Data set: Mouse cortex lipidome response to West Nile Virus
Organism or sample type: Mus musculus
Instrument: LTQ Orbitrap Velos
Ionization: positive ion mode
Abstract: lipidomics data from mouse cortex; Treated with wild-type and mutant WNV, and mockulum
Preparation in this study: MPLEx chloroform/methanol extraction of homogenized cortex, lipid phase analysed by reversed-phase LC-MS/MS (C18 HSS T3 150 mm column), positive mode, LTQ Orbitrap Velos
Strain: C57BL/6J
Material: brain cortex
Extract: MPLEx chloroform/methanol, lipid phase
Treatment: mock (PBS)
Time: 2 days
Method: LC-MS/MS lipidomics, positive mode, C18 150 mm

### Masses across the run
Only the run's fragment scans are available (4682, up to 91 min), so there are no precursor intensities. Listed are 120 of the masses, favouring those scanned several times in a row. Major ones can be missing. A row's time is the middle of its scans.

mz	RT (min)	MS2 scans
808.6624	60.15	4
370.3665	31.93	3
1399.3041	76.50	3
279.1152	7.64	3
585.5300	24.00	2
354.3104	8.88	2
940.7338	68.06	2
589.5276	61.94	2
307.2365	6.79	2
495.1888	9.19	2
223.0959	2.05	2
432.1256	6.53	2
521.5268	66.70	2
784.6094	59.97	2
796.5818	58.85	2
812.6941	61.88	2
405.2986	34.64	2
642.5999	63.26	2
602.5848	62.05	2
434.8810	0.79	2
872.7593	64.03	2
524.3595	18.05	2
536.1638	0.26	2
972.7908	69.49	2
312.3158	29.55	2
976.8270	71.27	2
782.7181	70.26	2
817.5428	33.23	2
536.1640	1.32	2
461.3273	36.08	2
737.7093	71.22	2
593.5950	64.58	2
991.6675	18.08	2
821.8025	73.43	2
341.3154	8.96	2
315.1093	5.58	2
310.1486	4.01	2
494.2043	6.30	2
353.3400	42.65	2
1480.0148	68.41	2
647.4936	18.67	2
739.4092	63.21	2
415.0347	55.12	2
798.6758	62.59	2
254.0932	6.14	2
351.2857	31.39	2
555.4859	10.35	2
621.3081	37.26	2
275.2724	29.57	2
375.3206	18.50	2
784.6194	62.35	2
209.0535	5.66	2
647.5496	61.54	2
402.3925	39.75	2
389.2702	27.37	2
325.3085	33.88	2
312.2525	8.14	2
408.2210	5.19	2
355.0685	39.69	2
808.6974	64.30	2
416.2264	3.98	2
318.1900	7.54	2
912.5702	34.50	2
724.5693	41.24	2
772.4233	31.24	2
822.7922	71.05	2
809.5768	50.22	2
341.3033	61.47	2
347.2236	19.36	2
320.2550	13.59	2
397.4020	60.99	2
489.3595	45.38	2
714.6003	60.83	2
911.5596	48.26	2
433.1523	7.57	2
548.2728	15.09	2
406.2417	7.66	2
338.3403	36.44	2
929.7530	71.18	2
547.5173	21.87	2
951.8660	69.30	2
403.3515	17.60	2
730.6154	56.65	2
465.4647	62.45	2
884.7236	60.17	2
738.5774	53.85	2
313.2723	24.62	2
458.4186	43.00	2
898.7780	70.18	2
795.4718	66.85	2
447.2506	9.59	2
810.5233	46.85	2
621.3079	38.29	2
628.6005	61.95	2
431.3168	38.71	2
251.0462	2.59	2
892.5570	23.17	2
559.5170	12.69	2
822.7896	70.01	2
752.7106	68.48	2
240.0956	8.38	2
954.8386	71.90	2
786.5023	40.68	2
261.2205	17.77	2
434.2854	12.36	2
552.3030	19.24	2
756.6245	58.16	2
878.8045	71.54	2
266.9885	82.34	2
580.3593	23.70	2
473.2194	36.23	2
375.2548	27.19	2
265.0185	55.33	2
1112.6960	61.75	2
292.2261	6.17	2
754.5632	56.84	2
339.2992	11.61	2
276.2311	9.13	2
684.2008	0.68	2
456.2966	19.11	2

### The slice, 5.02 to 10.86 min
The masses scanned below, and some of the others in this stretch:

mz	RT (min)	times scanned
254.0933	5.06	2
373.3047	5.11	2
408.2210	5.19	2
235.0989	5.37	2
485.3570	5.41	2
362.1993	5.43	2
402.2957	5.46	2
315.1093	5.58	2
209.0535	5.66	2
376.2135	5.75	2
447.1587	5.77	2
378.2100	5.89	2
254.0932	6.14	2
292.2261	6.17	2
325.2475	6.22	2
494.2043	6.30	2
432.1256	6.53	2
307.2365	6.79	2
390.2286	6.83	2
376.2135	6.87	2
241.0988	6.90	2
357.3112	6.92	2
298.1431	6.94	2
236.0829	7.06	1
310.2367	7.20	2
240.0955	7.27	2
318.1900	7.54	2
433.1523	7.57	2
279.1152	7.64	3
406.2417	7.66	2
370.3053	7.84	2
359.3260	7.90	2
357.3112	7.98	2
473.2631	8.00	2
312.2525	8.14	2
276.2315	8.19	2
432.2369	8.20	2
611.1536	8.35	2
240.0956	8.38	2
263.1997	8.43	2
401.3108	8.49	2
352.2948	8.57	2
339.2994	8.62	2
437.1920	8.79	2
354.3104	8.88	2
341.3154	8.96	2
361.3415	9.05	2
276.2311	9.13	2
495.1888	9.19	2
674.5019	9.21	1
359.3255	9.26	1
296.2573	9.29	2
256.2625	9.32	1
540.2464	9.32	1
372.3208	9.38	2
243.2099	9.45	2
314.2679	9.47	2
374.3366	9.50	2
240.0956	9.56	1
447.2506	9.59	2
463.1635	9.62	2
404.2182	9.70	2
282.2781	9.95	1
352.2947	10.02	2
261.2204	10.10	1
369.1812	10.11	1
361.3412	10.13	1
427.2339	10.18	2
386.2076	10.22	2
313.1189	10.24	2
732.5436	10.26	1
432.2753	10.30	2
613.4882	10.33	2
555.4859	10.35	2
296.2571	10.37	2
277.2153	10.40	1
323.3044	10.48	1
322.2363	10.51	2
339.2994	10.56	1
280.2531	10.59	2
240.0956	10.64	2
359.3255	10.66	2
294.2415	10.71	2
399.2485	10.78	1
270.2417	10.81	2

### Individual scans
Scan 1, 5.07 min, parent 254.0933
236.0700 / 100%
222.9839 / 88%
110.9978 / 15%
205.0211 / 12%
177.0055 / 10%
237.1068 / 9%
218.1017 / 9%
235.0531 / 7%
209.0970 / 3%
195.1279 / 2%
Composition C13H17ClNO2+; not identified further. A better scan would help confirm this. Much of the strong signal is not assigned to this ion.

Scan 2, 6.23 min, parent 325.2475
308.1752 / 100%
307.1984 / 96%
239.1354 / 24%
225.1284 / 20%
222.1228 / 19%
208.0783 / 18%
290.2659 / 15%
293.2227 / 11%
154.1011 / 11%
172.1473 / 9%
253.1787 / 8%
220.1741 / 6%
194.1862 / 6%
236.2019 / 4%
Neutral losses: CH4O to 293.2227. Composition C18H33N2O3+; not identified further. A better scan would help confirm this. Much of the strong signal is not assigned to this ion.

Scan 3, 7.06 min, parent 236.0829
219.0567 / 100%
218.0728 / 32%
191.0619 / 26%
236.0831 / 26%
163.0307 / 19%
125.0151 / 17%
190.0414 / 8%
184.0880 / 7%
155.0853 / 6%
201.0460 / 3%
Neutral losses: NH3 to 219.0567, H2O to 218.0728, CH3NO to 191.0619. Ion formula probably C13H15ClNO+.

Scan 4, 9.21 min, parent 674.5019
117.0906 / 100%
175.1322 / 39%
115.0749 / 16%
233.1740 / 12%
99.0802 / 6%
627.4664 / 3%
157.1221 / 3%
Likely PPG (11), CC(O)COC(C)COC(C)COC(C)COC(C)COC(C)COC(C)COC(C)COC(C)COC(C)COC(C)CO (C33H68O12, [M+NH4]+). Likely class: Organooxygen compounds.
Chance of each structure for C33H68O12 [M+NH4]+: PPG (11), CC(O)COC(C)COC(C)COC(C)COC(C)COC(C)COC(C)COC(C)COC(C)COC(C)COC(C)CO, p=71%; other, p=29%

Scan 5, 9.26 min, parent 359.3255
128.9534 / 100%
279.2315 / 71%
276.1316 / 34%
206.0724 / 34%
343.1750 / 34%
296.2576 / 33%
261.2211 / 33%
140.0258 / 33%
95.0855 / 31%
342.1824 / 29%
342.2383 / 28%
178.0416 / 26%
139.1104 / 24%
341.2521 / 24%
By mass alone: 95.0855 C7H11+. No formula scored well. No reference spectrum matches.

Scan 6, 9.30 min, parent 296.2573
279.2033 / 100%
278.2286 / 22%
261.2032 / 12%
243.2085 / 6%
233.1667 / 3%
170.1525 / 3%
Composition C18H34NO2+; not identified further. A better scan would help confirm this. Much of the strong signal is not assigned to this ion.

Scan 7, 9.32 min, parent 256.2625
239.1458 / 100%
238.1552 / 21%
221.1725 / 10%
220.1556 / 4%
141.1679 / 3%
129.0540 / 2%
Ion formula probably C16H34NO+. Much of the strong signal is not assigned to this ion.

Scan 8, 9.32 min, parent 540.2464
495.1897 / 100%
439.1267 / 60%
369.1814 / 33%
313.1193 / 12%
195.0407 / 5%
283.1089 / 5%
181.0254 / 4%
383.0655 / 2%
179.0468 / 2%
Neutral losses: C2H7N to 495.1897. Candidate ion formulas, none certain: C23H44NO9P2+ 0.68. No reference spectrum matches.

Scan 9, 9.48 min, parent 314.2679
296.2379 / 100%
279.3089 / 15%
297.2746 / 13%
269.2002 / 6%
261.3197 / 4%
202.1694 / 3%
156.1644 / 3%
Ion formula probably C18H36NO3+. A better scan would help confirm this. Much of the strong signal is not assigned to this ion.

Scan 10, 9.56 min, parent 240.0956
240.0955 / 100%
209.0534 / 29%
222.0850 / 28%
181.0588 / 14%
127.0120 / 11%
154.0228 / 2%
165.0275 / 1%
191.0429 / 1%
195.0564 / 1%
Neutral losses: H2O to 222.0850, CH5N to 209.0534. No formula scored well. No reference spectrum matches.

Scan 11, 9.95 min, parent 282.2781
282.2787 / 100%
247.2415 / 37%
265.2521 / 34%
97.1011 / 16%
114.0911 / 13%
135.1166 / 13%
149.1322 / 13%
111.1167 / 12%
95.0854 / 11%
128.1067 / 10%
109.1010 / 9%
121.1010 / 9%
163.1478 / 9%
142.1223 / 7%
Neutral losses: NH3 to 265.2521, H2O + NH3 to 247.2415. A weak lead: FA 18:1 amide, C18H35NO, [M+H]+.

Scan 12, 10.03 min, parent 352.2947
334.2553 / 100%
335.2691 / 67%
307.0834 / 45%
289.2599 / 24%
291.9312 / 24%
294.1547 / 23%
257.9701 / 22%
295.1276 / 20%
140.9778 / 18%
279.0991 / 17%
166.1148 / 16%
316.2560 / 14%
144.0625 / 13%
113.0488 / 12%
Neutral losses: NH3 to 335.2691. No formula scored well. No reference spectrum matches.

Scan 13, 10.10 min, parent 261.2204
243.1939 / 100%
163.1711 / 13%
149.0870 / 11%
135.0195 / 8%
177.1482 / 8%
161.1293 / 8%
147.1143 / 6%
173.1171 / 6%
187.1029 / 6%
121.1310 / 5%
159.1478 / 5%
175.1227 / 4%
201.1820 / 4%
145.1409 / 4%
Composition C18H29O+; not identified further. A better scan would help confirm this. Much of the strong signal is not assigned to this ion.

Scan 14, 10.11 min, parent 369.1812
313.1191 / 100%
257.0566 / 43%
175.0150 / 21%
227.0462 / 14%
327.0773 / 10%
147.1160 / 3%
Neutral losses: C4H8 to 313.1191. Candidate ion formulas, none certain: C19H30O5P+ 0.68; C24H26NaO2+ 0.16. Top candidate: [M+H]+ of C19H29O5P. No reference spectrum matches.

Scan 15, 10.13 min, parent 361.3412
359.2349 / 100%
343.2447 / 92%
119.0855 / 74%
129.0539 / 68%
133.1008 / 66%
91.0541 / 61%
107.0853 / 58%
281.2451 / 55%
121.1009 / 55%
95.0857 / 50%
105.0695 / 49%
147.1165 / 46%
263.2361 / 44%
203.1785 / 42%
By mass alone: 133.1008 C10H13+, 121.1009 C9H13+, 119.0855 C9H11+, 107.0853 C8H11+, 91.0541 C7H7+. No formula scored well. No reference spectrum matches.

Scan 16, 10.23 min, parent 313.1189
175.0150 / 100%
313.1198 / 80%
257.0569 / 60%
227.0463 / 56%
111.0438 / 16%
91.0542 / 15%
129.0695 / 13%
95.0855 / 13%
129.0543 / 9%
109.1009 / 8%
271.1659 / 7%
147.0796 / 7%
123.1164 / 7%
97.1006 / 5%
Neutral losses: C4H8 to 257.0569. By mass alone: 129.0695 C10H9+, 129.0543 C6H9O3+, 111.0438 C6H7O2+, 95.0855 C7H11+, 91.0542 C7H7+. Candidate ion formulas, none certain: C15H22O5P+ 0.48; C16H22ClO4+ 0.08. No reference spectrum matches.

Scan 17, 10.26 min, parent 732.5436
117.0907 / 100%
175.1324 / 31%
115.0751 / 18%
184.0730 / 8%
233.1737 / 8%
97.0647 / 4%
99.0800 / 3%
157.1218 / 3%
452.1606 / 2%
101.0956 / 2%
Likely PPG (12), CC(O)COC(C)COC(C)COC(C)COC(C)COC(C)COC(C)COC(C)COC(C)COC(C)COC(C)COC(C)CO (C36H74O13, [M+NH4]+). Likely class: Organooxygen compounds.
Chance of each structure for C36H74O13 [M+NH4]+: PPG (12), CC(O)COC(C)COC(C)COC(C)COC(C)COC(C)COC(C)COC(C)COC(C)COC(C)COC(C)COC(C)CO, p=88%; other, p=12%

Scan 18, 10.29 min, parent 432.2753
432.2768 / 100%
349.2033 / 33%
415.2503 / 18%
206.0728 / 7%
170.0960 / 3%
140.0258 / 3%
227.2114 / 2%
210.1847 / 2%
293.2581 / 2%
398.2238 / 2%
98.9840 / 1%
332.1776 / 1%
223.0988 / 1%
Neutral losses: NH3 to 415.2503. By mass alone: 170.0960 C12H12N+. Candidate ion formulas, none certain: C25H39ClN3O+ 0.66. Top candidate: [M+H]+ of C25H38ClN3O. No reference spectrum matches.

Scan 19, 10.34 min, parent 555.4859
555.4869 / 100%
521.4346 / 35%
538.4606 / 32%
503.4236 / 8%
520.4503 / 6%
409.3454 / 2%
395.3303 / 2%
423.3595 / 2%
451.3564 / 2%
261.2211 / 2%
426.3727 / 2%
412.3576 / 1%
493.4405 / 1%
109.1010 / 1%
Neutral losses: NH3 to 538.4606, H2O + NH3 to 520.4503. Ion formula probably C36H63N2O2+. A better scan would help confirm this.

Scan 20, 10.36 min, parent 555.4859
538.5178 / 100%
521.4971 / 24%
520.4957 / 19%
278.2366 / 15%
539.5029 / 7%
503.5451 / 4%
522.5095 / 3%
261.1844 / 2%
Ion formula probably C36H63N2O2+. A better scan would help confirm this. Much of the strong signal is not assigned to this ion.

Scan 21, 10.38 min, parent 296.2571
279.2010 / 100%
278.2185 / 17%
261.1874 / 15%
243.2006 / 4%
Ion formula probably C18H34NO2+. Much of the strong signal is not assigned to this ion.

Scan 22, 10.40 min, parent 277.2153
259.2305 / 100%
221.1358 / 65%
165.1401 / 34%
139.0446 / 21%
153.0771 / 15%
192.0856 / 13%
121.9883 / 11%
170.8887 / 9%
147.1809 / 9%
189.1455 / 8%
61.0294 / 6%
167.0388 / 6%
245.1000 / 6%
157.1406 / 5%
No formula scored well. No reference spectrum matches.

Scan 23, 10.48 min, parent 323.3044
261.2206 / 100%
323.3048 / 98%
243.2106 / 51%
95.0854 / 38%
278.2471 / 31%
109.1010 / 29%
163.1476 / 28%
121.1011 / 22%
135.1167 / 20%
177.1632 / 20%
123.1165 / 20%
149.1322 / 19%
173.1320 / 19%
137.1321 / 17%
Neutral losses: C2H7N to 278.2471. Ion formula probably C20H39N2O+. This ion alone may not settle the call.

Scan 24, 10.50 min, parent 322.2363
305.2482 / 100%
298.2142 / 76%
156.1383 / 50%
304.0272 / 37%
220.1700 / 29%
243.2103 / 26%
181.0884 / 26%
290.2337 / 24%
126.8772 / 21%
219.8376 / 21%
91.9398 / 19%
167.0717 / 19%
Ion formula probably C19H32NO3+.

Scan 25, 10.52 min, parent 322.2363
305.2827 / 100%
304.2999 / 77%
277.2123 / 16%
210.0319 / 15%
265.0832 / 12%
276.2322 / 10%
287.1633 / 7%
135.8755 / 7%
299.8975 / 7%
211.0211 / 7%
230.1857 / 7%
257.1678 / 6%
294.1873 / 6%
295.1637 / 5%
Ion formula probably C19H32NO3+. Much of the strong signal is not assigned to this ion.

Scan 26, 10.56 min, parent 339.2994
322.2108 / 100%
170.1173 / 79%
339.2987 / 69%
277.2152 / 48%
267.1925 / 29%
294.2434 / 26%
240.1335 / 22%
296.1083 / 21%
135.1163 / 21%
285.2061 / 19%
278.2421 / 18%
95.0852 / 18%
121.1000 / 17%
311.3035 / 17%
Neutral losses: C2H7N to 294.2434. Ion formula probably C20H39N2O2+. A better scan would help confirm this.

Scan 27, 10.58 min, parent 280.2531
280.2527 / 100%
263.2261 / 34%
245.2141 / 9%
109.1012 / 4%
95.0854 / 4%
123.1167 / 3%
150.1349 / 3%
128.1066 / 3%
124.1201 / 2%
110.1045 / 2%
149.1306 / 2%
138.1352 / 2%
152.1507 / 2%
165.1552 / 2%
Neutral losses: NH3 to 263.2261. No formula scored well. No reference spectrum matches.

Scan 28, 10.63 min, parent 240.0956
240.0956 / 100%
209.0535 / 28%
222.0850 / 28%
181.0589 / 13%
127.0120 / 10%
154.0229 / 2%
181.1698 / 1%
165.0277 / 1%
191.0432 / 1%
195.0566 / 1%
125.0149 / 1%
Neutral losses: H2O to 222.0850, CH5N to 209.0535. Ion formula probably C13H17ClNO+. What was isolated is the M+2 isotope of that ion.

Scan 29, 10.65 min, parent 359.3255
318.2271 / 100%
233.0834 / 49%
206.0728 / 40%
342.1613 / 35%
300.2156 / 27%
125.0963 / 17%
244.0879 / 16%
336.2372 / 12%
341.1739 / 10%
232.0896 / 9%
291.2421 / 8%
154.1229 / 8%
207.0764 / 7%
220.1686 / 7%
By mass alone: 154.1229 C9H16NO+, 125.0963 C8H13O+. No formula scored well. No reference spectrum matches.

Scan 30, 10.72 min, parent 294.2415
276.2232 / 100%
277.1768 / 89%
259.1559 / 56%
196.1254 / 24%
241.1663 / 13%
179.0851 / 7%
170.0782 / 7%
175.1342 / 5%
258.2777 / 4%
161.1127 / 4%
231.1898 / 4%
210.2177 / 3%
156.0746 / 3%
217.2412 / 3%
Composition C18H32NO2+; not identified further. A better scan would help confirm this. Much of the strong signal is not assigned to this ion.

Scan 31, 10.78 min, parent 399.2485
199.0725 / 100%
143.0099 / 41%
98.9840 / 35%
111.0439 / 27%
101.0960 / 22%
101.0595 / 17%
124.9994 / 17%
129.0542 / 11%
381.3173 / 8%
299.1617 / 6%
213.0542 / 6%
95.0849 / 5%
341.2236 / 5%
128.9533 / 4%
[M+H]+ of C18H39O7P; probably Tri(butoxyethyl)phosphate, CCCCOCCOP(=O)(OCCOCCCC)OCCOCCCC or a near isomer. Likely class: Organic phosphoric acids and derivatives.
Chance of each structure for C18H39O7P [M+H]+: Tri(butoxyethyl)phosphate, CCCCOCCOP(=O)(OCCOCCCC)OCCOCCCC, p=38%; other, p=62%

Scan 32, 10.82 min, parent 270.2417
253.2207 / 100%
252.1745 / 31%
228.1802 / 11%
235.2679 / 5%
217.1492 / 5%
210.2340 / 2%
Ion formula probably C16H32NO2+. Much of the strong signal is not assigned to this ion.

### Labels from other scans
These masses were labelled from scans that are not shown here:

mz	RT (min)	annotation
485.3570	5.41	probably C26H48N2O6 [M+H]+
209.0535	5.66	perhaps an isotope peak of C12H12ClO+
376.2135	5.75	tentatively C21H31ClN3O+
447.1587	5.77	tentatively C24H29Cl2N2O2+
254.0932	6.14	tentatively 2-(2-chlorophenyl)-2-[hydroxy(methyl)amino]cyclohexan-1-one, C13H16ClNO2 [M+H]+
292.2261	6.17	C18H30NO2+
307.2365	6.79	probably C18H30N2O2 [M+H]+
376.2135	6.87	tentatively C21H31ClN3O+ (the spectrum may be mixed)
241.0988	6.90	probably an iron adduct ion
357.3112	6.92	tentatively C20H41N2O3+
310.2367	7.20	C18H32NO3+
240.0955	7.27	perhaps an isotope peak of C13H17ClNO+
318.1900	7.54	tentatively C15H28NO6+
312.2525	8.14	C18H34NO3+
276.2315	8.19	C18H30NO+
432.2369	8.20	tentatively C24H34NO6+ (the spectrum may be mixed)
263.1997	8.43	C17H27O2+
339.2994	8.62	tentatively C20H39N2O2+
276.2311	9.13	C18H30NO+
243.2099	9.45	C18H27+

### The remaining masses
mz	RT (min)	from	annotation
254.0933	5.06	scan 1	probably C13H17ClNO2+ (the spectrum may be mixed)
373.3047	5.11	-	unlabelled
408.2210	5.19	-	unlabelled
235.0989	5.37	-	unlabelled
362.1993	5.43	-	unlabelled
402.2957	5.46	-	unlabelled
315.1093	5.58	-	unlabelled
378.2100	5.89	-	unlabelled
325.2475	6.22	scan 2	probably C18H33N2O3+ (the spectrum may be mixed)
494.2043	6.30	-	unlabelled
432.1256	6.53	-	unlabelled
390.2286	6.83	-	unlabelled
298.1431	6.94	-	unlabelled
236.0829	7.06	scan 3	tentatively C13H15ClNO+
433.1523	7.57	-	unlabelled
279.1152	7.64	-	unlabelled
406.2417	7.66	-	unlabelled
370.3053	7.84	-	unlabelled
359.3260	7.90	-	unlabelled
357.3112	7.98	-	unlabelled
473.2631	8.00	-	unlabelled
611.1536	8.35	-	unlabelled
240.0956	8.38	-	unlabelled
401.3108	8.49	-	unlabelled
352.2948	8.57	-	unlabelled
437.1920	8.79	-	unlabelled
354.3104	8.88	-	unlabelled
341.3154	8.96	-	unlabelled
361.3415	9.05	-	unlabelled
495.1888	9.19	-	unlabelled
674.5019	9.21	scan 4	likely PPG (11), C33H68O12 [M+NH4]+, usually a lab contaminant
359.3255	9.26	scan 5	unlabelled
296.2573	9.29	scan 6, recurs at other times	probably C18H34NO2+ (the spectrum may be mixed) (perhaps background, or a peak's tail)
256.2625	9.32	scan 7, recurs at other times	tentatively C16H34NO+ (the spectrum may be mixed) (perhaps background, or a peak's tail)
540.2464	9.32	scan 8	unlabelled
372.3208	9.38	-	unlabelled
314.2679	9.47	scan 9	tentatively C18H36NO3+ (the spectrum may be mixed)
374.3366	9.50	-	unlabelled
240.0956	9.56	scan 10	unlabelled
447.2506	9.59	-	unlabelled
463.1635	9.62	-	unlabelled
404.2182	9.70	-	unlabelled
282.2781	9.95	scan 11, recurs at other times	tentatively FA 18:1 amide, C18H35NO [M+H]+, usually a lab contaminant (perhaps background, or a peak's tail)
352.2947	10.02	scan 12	unlabelled
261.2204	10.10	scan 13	probably C18H29O+ (the spectrum may be mixed)
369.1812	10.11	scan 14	unlabelled
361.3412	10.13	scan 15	unlabelled
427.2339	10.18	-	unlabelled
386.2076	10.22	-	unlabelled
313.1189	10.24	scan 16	unlabelled
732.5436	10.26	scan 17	likely PPG (12), C36H74O13 [M+NH4]+, usually a lab contaminant
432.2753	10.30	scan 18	unlabelled
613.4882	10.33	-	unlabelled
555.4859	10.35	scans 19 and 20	tentatively C36H63N2O2+
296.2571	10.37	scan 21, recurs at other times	tentatively C18H34NO2+ (the spectrum may be mixed) (perhaps background, or a peak's tail)
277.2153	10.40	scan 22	unlabelled
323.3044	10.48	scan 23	tentatively C20H39N2O+
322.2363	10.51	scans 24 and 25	tentatively C19H32NO3+
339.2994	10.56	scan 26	tentatively C20H39N2O2+
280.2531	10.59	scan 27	unlabelled
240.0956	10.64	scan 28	perhaps an isotope peak of C13H17ClNO+
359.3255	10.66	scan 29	unlabelled
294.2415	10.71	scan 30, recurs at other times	probably C18H32NO2+ (the spectrum may be mixed) (perhaps background, or a peak's tail)
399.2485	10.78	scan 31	likely Tri(butoxyethyl)phosphate or an isomer, C18H39O7P [M+H]+, usually a lab contaminant
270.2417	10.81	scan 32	tentatively C16H32NO2+ (the spectrum may be mixed)